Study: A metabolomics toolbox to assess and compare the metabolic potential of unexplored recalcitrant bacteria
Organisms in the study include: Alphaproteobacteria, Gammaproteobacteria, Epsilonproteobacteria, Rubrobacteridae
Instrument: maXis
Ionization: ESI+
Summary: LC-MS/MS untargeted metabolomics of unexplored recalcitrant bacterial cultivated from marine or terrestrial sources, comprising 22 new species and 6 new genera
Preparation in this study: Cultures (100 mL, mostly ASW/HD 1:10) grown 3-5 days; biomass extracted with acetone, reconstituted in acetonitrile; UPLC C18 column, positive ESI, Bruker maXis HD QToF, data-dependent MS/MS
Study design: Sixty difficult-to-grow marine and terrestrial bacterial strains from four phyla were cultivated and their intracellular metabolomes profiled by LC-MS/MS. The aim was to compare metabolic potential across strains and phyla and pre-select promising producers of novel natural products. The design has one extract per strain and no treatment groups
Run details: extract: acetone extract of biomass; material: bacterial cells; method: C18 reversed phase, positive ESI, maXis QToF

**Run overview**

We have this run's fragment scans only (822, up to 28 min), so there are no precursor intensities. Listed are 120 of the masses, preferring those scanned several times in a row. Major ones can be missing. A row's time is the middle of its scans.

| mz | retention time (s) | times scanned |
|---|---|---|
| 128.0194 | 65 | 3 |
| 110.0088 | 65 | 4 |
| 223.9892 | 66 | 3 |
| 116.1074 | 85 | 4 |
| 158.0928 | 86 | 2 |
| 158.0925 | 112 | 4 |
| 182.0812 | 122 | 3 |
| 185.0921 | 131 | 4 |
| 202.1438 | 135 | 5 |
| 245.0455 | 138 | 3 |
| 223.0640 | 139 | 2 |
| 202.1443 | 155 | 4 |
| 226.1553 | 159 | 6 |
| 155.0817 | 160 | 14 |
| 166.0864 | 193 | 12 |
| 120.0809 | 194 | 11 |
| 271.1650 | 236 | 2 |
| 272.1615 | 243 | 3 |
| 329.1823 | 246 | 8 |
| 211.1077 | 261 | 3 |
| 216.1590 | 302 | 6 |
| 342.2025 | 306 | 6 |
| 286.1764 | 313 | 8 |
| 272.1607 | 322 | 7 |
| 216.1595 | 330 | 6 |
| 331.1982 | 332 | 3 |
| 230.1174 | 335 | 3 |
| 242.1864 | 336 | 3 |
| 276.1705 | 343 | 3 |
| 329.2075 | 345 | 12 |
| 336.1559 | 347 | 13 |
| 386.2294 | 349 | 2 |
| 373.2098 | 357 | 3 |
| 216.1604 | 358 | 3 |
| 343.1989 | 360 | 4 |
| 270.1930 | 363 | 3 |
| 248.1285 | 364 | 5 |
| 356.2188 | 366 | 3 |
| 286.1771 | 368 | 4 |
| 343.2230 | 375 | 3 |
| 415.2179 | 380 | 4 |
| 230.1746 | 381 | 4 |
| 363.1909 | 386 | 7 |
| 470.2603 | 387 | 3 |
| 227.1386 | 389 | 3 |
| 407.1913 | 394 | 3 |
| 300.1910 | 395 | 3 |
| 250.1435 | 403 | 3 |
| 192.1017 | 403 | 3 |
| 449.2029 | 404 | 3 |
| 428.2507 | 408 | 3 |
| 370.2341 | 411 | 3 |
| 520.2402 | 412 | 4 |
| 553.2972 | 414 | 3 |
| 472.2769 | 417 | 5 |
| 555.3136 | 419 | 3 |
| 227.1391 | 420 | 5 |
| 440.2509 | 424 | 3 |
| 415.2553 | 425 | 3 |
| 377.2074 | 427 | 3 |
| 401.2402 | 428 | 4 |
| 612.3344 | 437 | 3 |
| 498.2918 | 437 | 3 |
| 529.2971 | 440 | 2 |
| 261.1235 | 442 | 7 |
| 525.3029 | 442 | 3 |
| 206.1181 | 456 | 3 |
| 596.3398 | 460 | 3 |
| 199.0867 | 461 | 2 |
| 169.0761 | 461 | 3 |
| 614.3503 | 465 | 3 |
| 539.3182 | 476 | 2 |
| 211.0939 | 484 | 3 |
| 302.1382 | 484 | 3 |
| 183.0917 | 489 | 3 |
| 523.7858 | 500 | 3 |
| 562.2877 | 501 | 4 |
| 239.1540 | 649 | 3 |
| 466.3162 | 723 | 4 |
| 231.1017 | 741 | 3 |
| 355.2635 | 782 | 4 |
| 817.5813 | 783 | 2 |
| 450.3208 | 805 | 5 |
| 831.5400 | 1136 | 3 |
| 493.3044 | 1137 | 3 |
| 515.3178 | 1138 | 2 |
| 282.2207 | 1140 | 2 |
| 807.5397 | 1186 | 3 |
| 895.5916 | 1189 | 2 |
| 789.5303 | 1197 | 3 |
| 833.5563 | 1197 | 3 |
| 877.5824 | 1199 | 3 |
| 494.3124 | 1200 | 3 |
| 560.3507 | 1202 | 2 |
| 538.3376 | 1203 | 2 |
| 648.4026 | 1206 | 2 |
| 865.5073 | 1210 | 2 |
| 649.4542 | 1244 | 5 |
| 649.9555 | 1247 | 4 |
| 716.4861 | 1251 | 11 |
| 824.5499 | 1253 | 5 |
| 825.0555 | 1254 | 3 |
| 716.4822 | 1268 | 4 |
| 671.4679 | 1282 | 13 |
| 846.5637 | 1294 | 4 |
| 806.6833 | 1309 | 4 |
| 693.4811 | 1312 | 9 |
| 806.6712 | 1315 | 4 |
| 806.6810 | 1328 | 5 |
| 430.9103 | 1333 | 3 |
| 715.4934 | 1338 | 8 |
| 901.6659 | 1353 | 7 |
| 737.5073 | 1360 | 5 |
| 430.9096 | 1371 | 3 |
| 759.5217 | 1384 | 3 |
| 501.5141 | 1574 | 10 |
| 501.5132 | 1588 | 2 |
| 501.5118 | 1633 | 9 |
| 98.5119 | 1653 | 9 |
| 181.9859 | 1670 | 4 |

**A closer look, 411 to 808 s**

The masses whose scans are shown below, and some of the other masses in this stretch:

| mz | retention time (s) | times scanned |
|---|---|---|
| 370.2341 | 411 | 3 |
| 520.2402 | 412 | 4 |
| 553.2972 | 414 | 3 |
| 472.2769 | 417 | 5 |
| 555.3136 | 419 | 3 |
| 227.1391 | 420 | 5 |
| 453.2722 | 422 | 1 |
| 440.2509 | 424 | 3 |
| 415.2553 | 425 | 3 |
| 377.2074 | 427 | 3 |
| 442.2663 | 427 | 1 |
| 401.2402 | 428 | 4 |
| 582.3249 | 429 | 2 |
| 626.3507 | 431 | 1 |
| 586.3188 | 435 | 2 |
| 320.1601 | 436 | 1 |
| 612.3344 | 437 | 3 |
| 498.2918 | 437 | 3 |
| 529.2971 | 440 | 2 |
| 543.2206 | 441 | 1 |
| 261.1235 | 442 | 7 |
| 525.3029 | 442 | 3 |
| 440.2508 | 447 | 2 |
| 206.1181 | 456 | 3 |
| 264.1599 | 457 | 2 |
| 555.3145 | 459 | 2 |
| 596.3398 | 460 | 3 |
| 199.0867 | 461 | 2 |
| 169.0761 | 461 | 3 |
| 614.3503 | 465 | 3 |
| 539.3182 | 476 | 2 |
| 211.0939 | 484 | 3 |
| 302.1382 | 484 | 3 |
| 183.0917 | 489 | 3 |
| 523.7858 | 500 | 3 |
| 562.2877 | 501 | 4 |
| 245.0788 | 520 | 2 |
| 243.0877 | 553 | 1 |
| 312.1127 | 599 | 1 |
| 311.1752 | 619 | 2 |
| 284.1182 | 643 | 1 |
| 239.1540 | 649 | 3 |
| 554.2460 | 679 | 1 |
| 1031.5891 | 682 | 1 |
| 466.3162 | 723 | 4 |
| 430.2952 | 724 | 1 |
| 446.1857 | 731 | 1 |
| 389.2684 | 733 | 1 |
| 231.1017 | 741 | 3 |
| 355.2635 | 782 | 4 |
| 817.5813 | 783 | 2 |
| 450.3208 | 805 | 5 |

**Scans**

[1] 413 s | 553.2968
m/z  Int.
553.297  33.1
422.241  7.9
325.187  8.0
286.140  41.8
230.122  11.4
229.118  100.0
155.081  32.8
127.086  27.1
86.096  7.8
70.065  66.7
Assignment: C25H41N6O8+; most likely C25H40N6O8 as [M+H]+. No structure assigned. Confidence 0.88.
Fragment ions:
- 553.297: precursor
- 422.241: C20H32N5O5+
- 286.140: C12H20N3O5+
- 229.118: C10H17N2O4+
- 155.081: C7H11N2O2+
- 127.086: C6H11N2O+
- 86.096: C5H12N+
- 70.065: C4H8N+

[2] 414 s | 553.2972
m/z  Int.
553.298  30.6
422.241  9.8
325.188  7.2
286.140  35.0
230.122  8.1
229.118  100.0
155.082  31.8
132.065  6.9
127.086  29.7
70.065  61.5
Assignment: C25H41N6O8+; most likely C25H40N6O8 as [M+H]+. No structure assigned. Confidence 0.89. Likely class: Polypeptides.
Fragment ions:
- 553.298: precursor
- 422.241: C20H32N5O5+
- 286.140: C12H20N3O5+
- 155.082: C7H11N2O2+
- 132.065: C5H10NO3+
- 127.086: C6H11N2O+
- 70.065: C4H8N+

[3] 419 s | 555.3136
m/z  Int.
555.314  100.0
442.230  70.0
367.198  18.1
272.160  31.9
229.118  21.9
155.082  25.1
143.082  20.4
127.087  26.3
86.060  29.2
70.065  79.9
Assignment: C25H43N6O8+; most likely C25H42N6O8 as [M+H]+. No structure assigned. Confidence 0.99.
Fragment ions:
- 555.314: precursor
- 442.230: C19H32N5O7+
- 367.198: C17H27N4O5+
- 272.160: C12H22N3O4+
- 155.082: C7H11N2O2+
- 143.082: C6H11N2O2+
- 127.087: C6H11N2O+
- 86.060: C4H8NO+
- 70.065: C4H8N+

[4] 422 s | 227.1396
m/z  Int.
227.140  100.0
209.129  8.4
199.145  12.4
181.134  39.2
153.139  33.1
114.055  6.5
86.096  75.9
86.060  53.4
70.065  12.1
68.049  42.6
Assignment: Ion formula C11H19N2O3+; adduct and structure open. Confidence 1.00. Likely class: Carboxylic acids and derivatives.
Fragment ions:
- 227.140: precursor
- 209.129: C11H17N2O2+ (H2O lost)
- 199.145: C10H19N2O2+ (CO lost)
- 181.134: C10H17N2O+ (CH2O2 lost)
- 153.139: C9H17N2+ (C2H2O3 lost)
- 114.055: C5H8NO2+
- 86.096: C5H12N+
- 86.060: C4H8NO+
- 70.065: C4H8N+
- 68.049: C4H6N+

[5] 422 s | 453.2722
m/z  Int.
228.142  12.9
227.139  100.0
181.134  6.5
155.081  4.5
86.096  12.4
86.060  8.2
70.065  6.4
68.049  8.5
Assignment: Ion formula C22H37N4O6+; adduct and structure open. Confidence 1.00. Likely class: Carboxylic acids and derivatives.
Fragment ions:
- 227.139: C11H19N2O3+
- 181.134: C10H17N2O+
- 155.081: C7H11N2O2+
- 86.096: C5H12N+
- 86.060: C4H8NO+
- 70.065: C4H8N+
- 68.049: C4H6N+

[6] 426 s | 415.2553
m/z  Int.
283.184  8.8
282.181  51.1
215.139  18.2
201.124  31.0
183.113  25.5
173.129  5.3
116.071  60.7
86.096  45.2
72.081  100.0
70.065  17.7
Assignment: C19H35N4O6+; most likely C19H34N4O6 as [M+H]+. No structure assigned. Confidence 1.00. Likely class: Polypeptides.
Candidates for C19H34N4O6 [M+H]+, with the chance of each:
- CCC(C)C(N)C(=O)NC(CO)C(=O)NC(C(=O)N1CCCC1C(=O)O)C(C)C (in silico) (0.16)
- other (0.84)
Fragment ions:
- 282.181: C14H24N3O3+
- 215.139: C10H19N2O3+
- 201.124: C9H17N2O3+
- 183.113: C9H15N2O2+
- 173.129: C8H17N2O2+
- 116.071: C5H10NO2+
- 86.096: C5H12N+
- 72.081: C4H10N+
- 70.065: C4H8N+

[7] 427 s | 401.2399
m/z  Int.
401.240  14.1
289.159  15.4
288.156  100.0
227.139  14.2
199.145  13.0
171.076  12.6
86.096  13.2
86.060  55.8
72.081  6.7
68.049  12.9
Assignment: C18H33N4O6+; most likely C18H32N4O6 as [M+H]+. No structure assigned. Confidence 0.98. Likely class: Carboxylic acids and derivatives.
Fragment ions:
- 401.240: precursor
- 288.156: C12H22N3O5+
- 227.139: C11H19N2O3+
- 199.145: C10H19N2O2+
- 171.076: C7H11N2O3+
- 86.096: C5H12N+
- 86.060: C4H8NO+
- 72.081: C4H10N+
- 68.049: C4H6N+

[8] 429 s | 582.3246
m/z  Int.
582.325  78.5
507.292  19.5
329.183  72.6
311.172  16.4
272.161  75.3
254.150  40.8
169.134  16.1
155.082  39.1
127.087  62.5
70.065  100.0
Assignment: C26H44N7O8+; most likely C26H43N7O8 as [M+H]+. No structure assigned. Confidence 0.91.
Candidates for C26H43N7O8 [M+H]+, with the chance of each:
- CC(C)C(NC(=O)C1CCCN1C(=O)CN)C(=O)NCC(=O)N1CCCC1C(=O)NC(C(=O)NCC(=O)O)C(C)C (in silico) (0.18)
- other (0.82)
Fragment ions:
- 582.325: precursor
- 507.292: C24H39N6O6+ (C2H5NO2 lost)
- 329.183: C14H25N4O5+
- 311.172: C14H23N4O4+
- 254.150: C12H20N3O3+
- 169.134: C9H17N2O+
- 155.082: C7H11N2O2+
- 127.087: C6H11N2O+
- 70.065: C4H8N+

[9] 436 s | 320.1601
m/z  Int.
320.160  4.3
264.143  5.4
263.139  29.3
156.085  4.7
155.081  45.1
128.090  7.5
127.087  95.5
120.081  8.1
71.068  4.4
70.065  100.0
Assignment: Ion formula C16H22N3O4+; adduct and structure open. Confidence 1.00. Likely class: Polypeptides.
Fragment ions:
- 320.160: precursor
- 263.139: C14H19N2O3+ (C2H3NO lost)
- 155.081: C7H11N2O2+
- 127.087: C6H11N2O+
- 120.081: C8H10N+
- 70.065: C4H8N+

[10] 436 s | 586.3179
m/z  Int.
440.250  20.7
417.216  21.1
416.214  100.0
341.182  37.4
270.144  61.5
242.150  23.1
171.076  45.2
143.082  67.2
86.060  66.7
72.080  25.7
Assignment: C25H44N7O9+; most likely C25H43N7O9 as [M+H]+. No structure assigned. Confidence 0.95.
Fragment ions:
- 440.250: C20H34N5O6+
- 416.214: C17H30N5O7+
- 270.144: C12H20N3O4+
- 242.150: C11H20N3O3+
- 171.076: C7H11N2O3+
- 143.082: C6H11N2O2+
- 86.060: C4H8NO+
- 72.080: C4H10N+

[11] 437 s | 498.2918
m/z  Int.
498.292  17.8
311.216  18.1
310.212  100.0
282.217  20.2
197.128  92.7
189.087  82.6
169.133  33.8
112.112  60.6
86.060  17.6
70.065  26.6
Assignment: C23H40N5O7+; most likely C23H39N5O7 as [M+H]+. No structure assigned. Confidence 0.97. Likely class: Carboxylic acids and derivatives.
Fragment ions:
- 498.292: precursor
- 310.212: C16H28N3O3+
- 282.217: C15H28N3O2+
- 197.128: C10H17N2O2+
- 189.087: C7H13N2O4+
- 169.133: C9H17N2O+
- 112.112: C7H14N+
- 86.060: C4H8NO+
- 70.065: C4H8N+

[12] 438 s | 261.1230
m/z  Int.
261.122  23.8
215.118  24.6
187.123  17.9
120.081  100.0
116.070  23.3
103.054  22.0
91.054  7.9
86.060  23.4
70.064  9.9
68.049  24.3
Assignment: C14H17N2O3+; most likely C14H16N2O3 as [M+H]+. No structure assigned. A better scan would help confirm this. Confidence 0.89.
Candidates for C14H16N2O3 [M+H]+, with the chance of each:
- cyclo(-L-Phe-D-6-Hyp), O=C1C(Cc2ccccc2)N=C(O)C2(O)CCCN12 (0.13)
- cyclo(Phe-4-Hyp), O=C1C(Cc2ccccc2)N=C(O)C2CC(O)CN12 (0.05)
- O=C(O)C(Cc1ccccc1)NC(=O)C1CC=CN1 (in silico) (0.04)
- 3S-hydroxylcyclo(S-Pro-S-Phe), O=C1NC(Cc2ccccc2)C(=O)N2C(O)CCC12 (0.04)
- other (0.74)
Fragment ions:
- 261.122: precursor
- 215.118: C13H15N2O+ (CH2O2 lost)
- 187.123: C12H15N2+ (C2H2O3 lost)
- 120.081: C8H10N+
- 116.070: C5H10NO2+
- 103.054: C8H7+
- 91.054: C7H7+
- 86.060: C4H8NO+
- 70.064: C4H8N+
- 68.049: C4H6N+

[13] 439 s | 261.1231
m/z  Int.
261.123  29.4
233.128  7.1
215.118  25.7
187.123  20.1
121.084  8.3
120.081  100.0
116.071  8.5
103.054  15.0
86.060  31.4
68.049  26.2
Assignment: [M+H]+ of C14H16N2O3; probably cyclo(-L-Phe-D-6-Hyp), O=C1C(Cc2ccccc2)N=C(O)C2(O)CCCN12 or a near isomer. Confidence 0.72.
Fragment ions:
- 261.123: precursor
- 233.128: C13H17N2O2+ (CO lost)
- 215.118: C13H15N2O+ (CH2O2 lost)
- 187.123: C12H15N2+ (C2H2O3 lost)
- 120.081: C8H10N+
- 116.071: C5H10NO2+
- 103.054: C8H7+
- 86.060: C4H8NO+
- 68.049: C4H6N+

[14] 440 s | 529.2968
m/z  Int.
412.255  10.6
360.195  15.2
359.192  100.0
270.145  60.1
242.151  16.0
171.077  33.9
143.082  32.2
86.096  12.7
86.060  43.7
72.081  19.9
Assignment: C23H41N6O8+; most likely C23H40N6O8 as [M+H]+. No structure assigned. Confidence 0.87. Likely class: Carboxylic acids and derivatives.
Fragment ions:
- 412.255: C19H34N5O5+
- 359.192: C15H27N4O6+
- 270.145: C12H20N3O4+
- 242.151: C11H20N3O3+
- 171.077: C7H11N2O3+
- 143.082: C6H11N2O2+
- 86.096: C5H12N+
- 86.060: C4H8NO+
- 72.081: C4H10N+

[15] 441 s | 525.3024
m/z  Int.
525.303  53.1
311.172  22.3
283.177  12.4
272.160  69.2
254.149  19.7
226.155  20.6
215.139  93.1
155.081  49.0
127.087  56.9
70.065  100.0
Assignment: Ion formula probably C24H41N6O7+. Confidence 0.72.
Fragment ions:
- 525.303: precursor
- 311.172: C14H23N4O4+
- 283.177: C13H23N4O3+
- 272.160: C12H22N3O4+
- 254.149: C12H20N3O3+
- 226.155: C11H20N3O2+
- 215.139: C10H19N2O3+
- 155.081: C7H11N2O2+
- 127.087: C6H11N2O+
- 70.065: C4H8N+

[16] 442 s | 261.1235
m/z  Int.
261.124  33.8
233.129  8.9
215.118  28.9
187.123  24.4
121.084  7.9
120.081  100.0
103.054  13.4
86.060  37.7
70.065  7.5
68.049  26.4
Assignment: [M+H]+ of C14H16N2O3; probably cyclo(-L-Phe-D-6-Hyp), O=C1C(Cc2ccccc2)N=C(O)C2(O)CCCN12 or a near isomer. Confidence 0.72. Likely class: Carboxylic acids and derivatives.
Fragment ions:
- 261.124: precursor
- 233.129: C13H17N2O2+ (CO lost)
- 215.118: C13H15N2O+ (CH2O2 lost)
- 187.123: C12H15N2+ (C2H2O3 lost)
- 120.081: C8H10N+
- 103.054: C8H7+
- 86.060: C4H8NO+
- 70.065: C4H8N+
- 68.049: C4H6N+

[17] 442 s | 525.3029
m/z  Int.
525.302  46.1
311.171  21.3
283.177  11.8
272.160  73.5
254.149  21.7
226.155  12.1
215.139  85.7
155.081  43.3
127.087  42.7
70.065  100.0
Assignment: Ion formula probably C24H41N6O7+. Confidence 0.72.
Fragment ions:
- 525.302: precursor
- 311.171: C14H23N4O4+
- 283.177: C13H23N4O3+
- 272.160: C12H22N3O4+
- 254.149: C12H20N3O3+
- 226.155: C11H20N3O2+
- 215.139: C10H19N2O3+
- 155.081: C7H11N2O2+
- 127.087: C6H11N2O+
- 70.065: C4H8N+

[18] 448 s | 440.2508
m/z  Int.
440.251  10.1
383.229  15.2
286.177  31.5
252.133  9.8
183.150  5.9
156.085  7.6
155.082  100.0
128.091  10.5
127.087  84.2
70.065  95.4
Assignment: C20H34N5O6+; most likely C20H33N5O6 as [M+H]+. No structure assigned. Confidence 0.98. Likely class: Polypeptides.
Candidates for C20H33N5O6 [M+H]+, with the chance of each:
- CCC(C)C(NC(=O)C1CCCN1C(=O)C1CCCN1C(=O)CN)C(=O)NCC(=O)O (in silico) (0.08)
- CC(C)CC(NC(=O)C1CCCN1C(=O)C1CCCN1C(=O)CN)C(=O)NCC(=O)O (in silico) (0.04)
- other (0.88)
Fragment ions:
- 440.251: precursor
- 383.229: C18H31N4O5+ (C2H3NO lost)
- 252.133: C12H18N3O3+
- 183.150: C10H19N2O+
- 155.082: C7H11N2O2+
- 127.087: C6H11N2O+
- 70.065: C4H8N+

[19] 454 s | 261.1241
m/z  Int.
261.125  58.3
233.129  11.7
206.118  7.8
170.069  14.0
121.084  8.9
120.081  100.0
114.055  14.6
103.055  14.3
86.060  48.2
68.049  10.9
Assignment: [M+H]+ of C14H16N2O3, probably cyclo(Phe-4-Hyp), O=C1C(Cc2ccccc2)N=C(O)C2CC(O)CN12. Confidence 0.71.
Candidates for C14H16N2O3 [M+H]+, with the chance of each:
- cyclo(Phe-4-Hyp), O=C1C(Cc2ccccc2)N=C(O)C2CC(O)CN12 (0.71)
- cyclo(-L-Phe-D-6-Hyp), O=C1C(Cc2ccccc2)N=C(O)C2(O)CCCN12 (0.10)
- other (0.19)
Fragment ions:
- 261.125: precursor
- 233.129: C13H17N2O2+ (CO lost)
- 206.118: C12H16NO2+ (C2HNO lost)
- 170.069: C7H10N2O3+•
- 120.081: C8H10N+ phenylalanine immonium
- 114.055: C5H8NO2+
- 103.055: C8H7+
- 86.060: C4H8NO+
- 68.049: C4H6N+

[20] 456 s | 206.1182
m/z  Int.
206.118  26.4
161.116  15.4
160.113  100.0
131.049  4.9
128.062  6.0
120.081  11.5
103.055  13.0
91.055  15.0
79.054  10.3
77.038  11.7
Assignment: C12H16NO2+; most likely C12H15NO2 as [M+H]+. No structure assigned. Confidence 0.98. Likely class: Carboxylic acids and derivatives.
Candidates for C12H15NO2 [M+H]+, with the chance of each:
- 3-phenyl-2-(prop-2-enylamino)propanoic acid, C=CCNC(Cc1ccccc1)C(=O)O (0.07)
- 3-phenyl-2-(prop-1-en-2-ylamino)propanoic acid, C=C(C)NC(Cc1ccccc1)C(=O)O (0.06)
- other (0.87)
Fragment ions:
- 206.118: precursor
- 160.113: C11H14N+ (CH2O2 lost)
- 131.049: C9H7O+ (C3H9NO lost)
- 120.081: C8H10N+ (C4H6O2 lost)
- 103.055: C8H7+
- 91.055: C7H7+
- 79.054: C6H7+
- 77.038: C6H5+

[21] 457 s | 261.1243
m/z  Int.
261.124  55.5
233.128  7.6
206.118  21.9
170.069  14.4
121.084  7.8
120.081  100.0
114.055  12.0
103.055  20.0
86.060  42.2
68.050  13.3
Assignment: Tentatively cyclo(Phe-4-Hyp), O=C1C(Cc2ccccc2)N=C(O)C2CC(O)CN12 or a related isomer (C14H16N2O3, [M+H]+). Confidence 0.54. Likely class: Carboxylic acids and derivatives.
Candidates for C14H16N2O3 [M+H]+, with the chance of each:
- cyclo(Phe-4-Hyp), O=C1C(Cc2ccccc2)N=C(O)C2CC(O)CN12 (0.35)
- cyclo(-L-Phe-D-6-Hyp), O=C1C(Cc2ccccc2)N=C(O)C2(O)CCCN12 (0.29)
- 3S-hydroxylcyclo(S-Pro-S-Phe), O=C1NC(Cc2ccccc2)C(=O)N2C(O)CCC12 (0.04)
- other (0.32)
Fragment ions:
- 261.124: precursor
- 233.128: C13H17N2O2+ (CO lost)
- 206.118: C12H16NO2+ (C2HNO lost)
- 170.069: C7H10N2O3+•
- 120.081: C8H10N+
- 114.055: C5H8NO2+
- 103.055: C8H7+
- 86.060: C4H8NO+
- 68.050: C4H6N+

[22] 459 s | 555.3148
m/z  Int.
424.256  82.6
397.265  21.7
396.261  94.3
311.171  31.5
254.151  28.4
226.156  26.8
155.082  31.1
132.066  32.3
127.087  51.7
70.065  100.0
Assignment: C25H43N6O8+; most likely C25H42N6O8 as [M+H]+. No structure assigned. Confidence 0.95. Likely class: Polypeptides.
Fragment ions:
- 424.256: C20H34N5O5+
- 226.156: C11H20N3O2+
- 155.082: C7H11N2O2+
- 132.066: C5H10NO3+
- 127.087: C6H11N2O+
- 70.065: C4H8N+

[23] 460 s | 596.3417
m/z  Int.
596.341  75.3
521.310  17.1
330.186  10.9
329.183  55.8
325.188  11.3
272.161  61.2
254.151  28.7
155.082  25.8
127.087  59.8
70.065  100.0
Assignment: C27H46N7O8+; most likely C27H45N7O8 as [M+H]+. No structure assigned. Confidence 0.98.
Fragment ions:
- 596.341: precursor
- 521.310: C25H41N6O6+ (C2H5NO2 lost)
- 329.183: C14H25N4O5+
- 325.188: C15H25N4O4+
- 254.151: C12H20N3O3+
- 155.082: C7H11N2O2+
- 127.087: C6H11N2O+
- 70.065: C4H8N+

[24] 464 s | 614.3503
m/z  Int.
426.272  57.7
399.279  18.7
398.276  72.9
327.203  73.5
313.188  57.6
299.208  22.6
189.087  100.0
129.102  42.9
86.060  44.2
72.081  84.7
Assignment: C27H48N7O9+; most likely C27H47N7O9 as [M+H]+. No structure assigned. Confidence 0.87.
Fragment ions:
- 299.208: C14H27N4O3+
- 189.087: C7H13N2O4+
- 129.102: C6H13N2O+
- 86.060: C4H8NO+
- 72.081: C4H10N+

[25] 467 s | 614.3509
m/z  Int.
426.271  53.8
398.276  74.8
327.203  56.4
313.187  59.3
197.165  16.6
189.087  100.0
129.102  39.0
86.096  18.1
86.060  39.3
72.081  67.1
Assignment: C27H48N7O9+; most likely C27H47N7O9 as [M+H]+. No structure assigned. Confidence 0.87.
Fragment ions:
- 197.165: C11H21N2O+
- 189.087: C7H13N2O4+
- 129.102: C6H13N2O+
- 86.096: C5H12N+
- 86.060: C4H8NO+
- 72.081: C4H10N+

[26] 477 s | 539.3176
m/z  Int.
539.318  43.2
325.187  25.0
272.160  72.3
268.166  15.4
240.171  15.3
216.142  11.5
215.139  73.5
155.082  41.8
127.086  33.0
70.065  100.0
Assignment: Tentatively CCC(C)C(NC(=O)C1CCCN1C(=O)CN)C(=O)NCC(=O)N1CCCC1C(=O)NC(C(=O)O)C(C)C or a related isomer (C25H42N6O7, [M+H]+). Confidence 0.51. Likely class: Polypeptides.
Candidates for C25H42N6O7 [M+H]+, with the chance of each:
- CCC(C)C(NC(=O)C1CCCN1C(=O)CN)C(=O)NCC(=O)N1CCCC1C(=O)NC(C(=O)O)C(C)C (0.33)
- CC(C)CC(NC(=O)C1CCCN1C(=O)CN)C(=O)NCC(=O)N1CCCC1C(=O)NC(C(=O)O)C(C)C (in silico) (0.05)
- other (0.62)
Fragment ions:
- 539.318: precursor
- 325.187: C15H25N4O4+
- 272.160: C12H22N3O4+
- 268.166: C13H22N3O3+
- 240.171: C12H22N3O2+
- 215.139: C10H19N2O3+
- 155.082: C7H11N2O2+
- 127.086: C6H11N2O+
- 70.065: C4H8N+

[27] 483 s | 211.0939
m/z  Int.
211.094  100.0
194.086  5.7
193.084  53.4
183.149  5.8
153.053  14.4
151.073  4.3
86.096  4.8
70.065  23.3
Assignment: Precursor loses H2O to 193.084. Fragments with one fitting formula: 70.065 C4H8N+.

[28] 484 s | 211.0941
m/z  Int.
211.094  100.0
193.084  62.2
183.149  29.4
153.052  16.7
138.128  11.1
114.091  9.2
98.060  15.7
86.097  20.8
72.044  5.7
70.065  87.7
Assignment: Precursor loses H2O to 193.084. Fragments with one fitting formula: 72.044 C3H6NO+, 70.065 C4H8N+.

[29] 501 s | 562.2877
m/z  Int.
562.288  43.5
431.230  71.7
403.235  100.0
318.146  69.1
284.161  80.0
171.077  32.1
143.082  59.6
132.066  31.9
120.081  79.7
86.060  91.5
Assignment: C27H40N5O8+; most likely C27H39N5O8 as [M+H]+. No structure assigned. Confidence 0.97.
Fragment ions:
- 562.288: precursor
- 431.230: C22H31N4O5+
- 318.146: C16H20N3O4+
- 284.161: C13H22N3O4+
- 171.077: C7H11N2O3+
- 143.082: C6H11N2O2+
- 132.066: C5H10NO3+
- 120.081: C8H10N+
- 86.060: C4H8NO+

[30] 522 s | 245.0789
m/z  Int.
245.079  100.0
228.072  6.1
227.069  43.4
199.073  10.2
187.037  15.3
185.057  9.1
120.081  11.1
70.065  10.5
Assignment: Precursor loses H2O to 227.069, CH2O2 to 199.073, C2H4O2 to 185.057. Fragments with one fitting formula: 70.065 C4H8N+.

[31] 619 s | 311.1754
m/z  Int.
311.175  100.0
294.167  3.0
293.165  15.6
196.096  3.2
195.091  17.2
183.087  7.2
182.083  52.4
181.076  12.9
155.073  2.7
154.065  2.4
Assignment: C19H23N2O2+; most likely C19H22N2O2 as [M+H]+. No structure assigned. Confidence 0.98.
Candidates for C19H22N2O2 [M+H]+, with the chance of each:
- O=C(O)CCCCCCCc1nccc2c1[nH]c1ccccc12 (in silico) (0.17)
- other (0.83)
Fragment ions:
- 311.175: precursor
- 293.165: C19H21N2O+ (H2O lost)
- 195.091: C13H11N2+
- 182.083: C12H10N2+•
- 181.076: C12H9N2+
- 154.065: C11H8N+

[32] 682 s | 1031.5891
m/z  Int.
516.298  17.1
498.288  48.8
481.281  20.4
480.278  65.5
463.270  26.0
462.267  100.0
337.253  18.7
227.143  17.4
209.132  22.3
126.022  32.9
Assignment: Ion formula C52H91N2O14S2+; adduct and structure open. Confidence 1.00. Likely class: Steroids and steroid derivatives.
Fragment ions:
- 227.143: C16H19O+
- 126.022: C2H8NO3S+

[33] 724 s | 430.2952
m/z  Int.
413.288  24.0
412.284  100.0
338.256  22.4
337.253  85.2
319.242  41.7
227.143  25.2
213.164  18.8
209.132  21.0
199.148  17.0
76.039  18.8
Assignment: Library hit: glycocholic acid; C26H43NO6; [M+H-2H2O]+; CC(CCC(=O)NCC(=O)O)C1CCC2C3C(O)CC4CC(O)CCC4(C)C3CC(O)C12C. (Lipids and lipid-like molecules / Steroids and steroid derivatives).
Fragment ions:
- 412.284: C26H38NO3+ (H2O lost)
- 337.253: C24H33O+ (C2H7NO3 lost)
- 319.242: C24H31+
- 227.143: C16H19O+
- 213.164: C16H21+
- 209.132: C16H17+
- 199.148: C15H19+
- 76.039: C2H6NO2+

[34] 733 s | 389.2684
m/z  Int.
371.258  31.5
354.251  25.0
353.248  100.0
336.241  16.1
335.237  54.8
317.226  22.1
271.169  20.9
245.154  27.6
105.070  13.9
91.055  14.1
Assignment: Ion formula C24H37O4+; adduct and structure open. Confidence 1.00. Likely class: Steroids and steroid derivatives.
Fragment ions:
- 371.258: C24H35O3+ (H2O lost)
- 353.248: C24H33O2+ (2 H2O lost)
- 335.237: C24H31O+ (3 H2O lost)
- 317.226: C24H29+
- 271.169: C18H23O2+
- 245.154: C16H21O2+
- 105.070: C8H9+
- 91.055: C7H7+

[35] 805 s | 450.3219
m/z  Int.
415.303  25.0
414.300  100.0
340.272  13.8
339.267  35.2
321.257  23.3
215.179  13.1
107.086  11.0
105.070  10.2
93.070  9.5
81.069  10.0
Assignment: [M+H]+ of C26H43NO5; probably Glycoursodeoxycholic acid, CC(CCC(=O)NCC(=O)O)C1CCC2C3C(O)CC4CC(O)CCC4(C)C3CCC12C or a near isomer. A better scan would help confirm this. Confidence 0.89.
Candidates for C26H43NO5 [M+H]+, with the chance of each:
- Glycoursodeoxycholic acid, CC(CCC(=O)NCC(=O)O)C1CCC2C3C(O)CC4CC(O)CCC4(C)C3CCC12C (0.22)
- Glycohyodeoxycholic acid, CC(CCC(=O)NCC(=O)O)C1CCC2C3CC(O)C4CC(O)CCC4(C)C3CCC12C (0.11)
- glycodeoxycholic acid, CC(CCC(=O)NCC(=O)O)C1CCC2C3CCC4CC(O)CCC4(C)C3CC(O)C12C (0.10)
- other (0.57)
Fragment ions:
- 414.300: C26H40NO3+ (2 H2O lost)
- 339.267: C24H35O+
- 321.257: C24H33+
- 215.179: C16H23+
- 107.086: C8H11+
- 105.070: C8H9+
- 93.070: C7H9+
- 81.069: C6H9+

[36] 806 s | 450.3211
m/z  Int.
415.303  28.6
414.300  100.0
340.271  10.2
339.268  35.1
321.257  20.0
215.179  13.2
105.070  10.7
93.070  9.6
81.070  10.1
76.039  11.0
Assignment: Glycoursodeoxycholic acid, CC(CCC(=O)NCC(=O)O)C1CCC2C3C(O)CC4CC(O)CCC4(C)C3CCC12C or a close isomer (C26H43NO5, [M+H]+). Confidence 0.91. Likely class: Steroids and steroid derivatives. A better scan would help confirm this.
Candidates for C26H43NO5 [M+H]+, with the chance of each:
- Glycoursodeoxycholic acid, CC(CCC(=O)NCC(=O)O)C1CCC2C3C(O)CC4CC(O)CCC4(C)C3CCC12C (0.25)
- Glycohyodeoxycholic acid, CC(CCC(=O)NCC(=O)O)C1CCC2C3CC(O)C4CC(O)CCC4(C)C3CCC12C (0.13)
- glycodeoxycholic acid, CC(CCC(=O)NCC(=O)O)C1CCC2C3CCC4CC(O)CCC4(C)C3CC(O)C12C (0.11)
- other (0.51)
Fragment ions:
- 414.300: C26H40NO3+ (2 H2O lost)
- 339.268: C24H35O+
- 321.257: C24H33+
- 215.179: C16H23+
- 105.070: C8H9+
- 93.070: C7H9+
- 81.070: C6H9+
- 76.039: C2H6NO2+

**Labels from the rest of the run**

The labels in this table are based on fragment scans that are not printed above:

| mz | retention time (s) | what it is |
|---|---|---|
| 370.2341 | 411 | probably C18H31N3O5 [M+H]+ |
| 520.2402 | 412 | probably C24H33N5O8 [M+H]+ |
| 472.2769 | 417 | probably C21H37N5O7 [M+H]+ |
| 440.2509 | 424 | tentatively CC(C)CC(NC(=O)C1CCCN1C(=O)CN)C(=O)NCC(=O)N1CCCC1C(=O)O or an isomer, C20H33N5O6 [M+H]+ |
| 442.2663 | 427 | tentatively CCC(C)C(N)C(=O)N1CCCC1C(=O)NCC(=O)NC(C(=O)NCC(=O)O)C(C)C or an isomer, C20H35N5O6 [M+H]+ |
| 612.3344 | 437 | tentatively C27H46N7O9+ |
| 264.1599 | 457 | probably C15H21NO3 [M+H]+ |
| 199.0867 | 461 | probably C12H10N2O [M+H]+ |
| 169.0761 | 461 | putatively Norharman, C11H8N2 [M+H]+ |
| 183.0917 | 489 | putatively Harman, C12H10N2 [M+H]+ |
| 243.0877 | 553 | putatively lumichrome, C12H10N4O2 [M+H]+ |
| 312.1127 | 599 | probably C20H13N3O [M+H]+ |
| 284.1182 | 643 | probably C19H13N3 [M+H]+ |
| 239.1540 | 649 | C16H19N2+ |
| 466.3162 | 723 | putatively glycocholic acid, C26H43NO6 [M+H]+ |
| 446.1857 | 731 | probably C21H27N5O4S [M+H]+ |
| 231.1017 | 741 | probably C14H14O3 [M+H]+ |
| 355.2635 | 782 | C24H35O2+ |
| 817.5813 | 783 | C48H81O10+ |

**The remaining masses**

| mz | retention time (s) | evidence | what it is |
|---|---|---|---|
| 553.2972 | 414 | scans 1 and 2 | probably C25H40N6O8 [M+H]+ |
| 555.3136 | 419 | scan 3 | probably C25H42N6O8 [M+H]+ |
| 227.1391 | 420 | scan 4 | C11H19N2O3+ |
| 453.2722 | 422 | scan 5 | C22H37N4O6+ |
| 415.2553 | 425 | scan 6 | probably C19H34N4O6 [M+H]+ |
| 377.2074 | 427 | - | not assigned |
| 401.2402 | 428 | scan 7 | probably C18H32N4O6 [M+H]+ |
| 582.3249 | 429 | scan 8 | probably C26H43N7O8 [M+H]+ |
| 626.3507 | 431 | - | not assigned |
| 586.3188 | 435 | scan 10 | probably C25H43N7O9 [M+H]+ |
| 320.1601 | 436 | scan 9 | C16H22N3O4+ |
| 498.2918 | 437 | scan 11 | probably C23H39N5O7 [M+H]+ |
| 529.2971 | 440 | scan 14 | probably C23H40N6O8 [M+H]+ |
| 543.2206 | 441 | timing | probably [2M+Na]+ of the molecule that gives 261.1235 (likely cyclo(-L-Phe-D-6-Hyp) or an isomer) |
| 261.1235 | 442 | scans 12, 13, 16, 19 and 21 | likely cyclo(-L-Phe-D-6-Hyp) or an isomer, C14H16N2O3 [M+H]+ |
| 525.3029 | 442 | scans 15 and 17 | tentatively C24H41N6O7+ |
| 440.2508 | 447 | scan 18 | probably C20H33N5O6 [M+H]+ |
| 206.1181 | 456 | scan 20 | probably C12H15NO2 [M+H]+ |
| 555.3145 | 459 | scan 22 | probably C25H42N6O8 [M+H]+ |
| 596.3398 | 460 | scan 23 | probably C27H45N7O8 [M+H]+ |
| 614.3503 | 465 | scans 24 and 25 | probably C27H47N7O9 [M+H]+ |
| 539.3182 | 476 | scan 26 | tentatively CCC(C)C(NC(=O)C1CCCN1C(=O)CN)C(=O)NCC(=O)N1CCCC1C(=O)NC(C(=O)O)C(C)C or an isomer, C25H42N6O7 [M+H]+ |
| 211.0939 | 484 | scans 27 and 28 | not assigned |
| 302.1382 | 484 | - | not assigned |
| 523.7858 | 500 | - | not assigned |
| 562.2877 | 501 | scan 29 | probably C27H39N5O8 [M+H]+ |
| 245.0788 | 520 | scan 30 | not assigned |
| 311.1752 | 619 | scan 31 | probably C19H22N2O2 [M+H]+ |
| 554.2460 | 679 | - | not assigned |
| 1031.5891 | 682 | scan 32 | C52H91N2O14S2+ |
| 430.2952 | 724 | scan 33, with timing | probably [M+H-2H2O]+ of the molecule that gives 466.3162 (putatively glycocholic acid) |
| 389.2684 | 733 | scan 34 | C24H37O4+ |
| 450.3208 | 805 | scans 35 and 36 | likely Glycoursodeoxycholic acid or an isomer, C26H43NO5 [M+H]+ |

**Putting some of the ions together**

- At 442 s, 2 masses probably come from one molecule, likely cyclo(-L-Phe-D-6-Hyp) or an isomer (C14H16N2O3): 261.1235 [M+H]+ and 543.2206 [2M+Na]+.
- At 723 s, 2 masses probably come from one molecule, putatively glycocholic acid (C26H43NO6): 466.3162 [M+H]+ and 430.2952 [M+H-2H2O]+.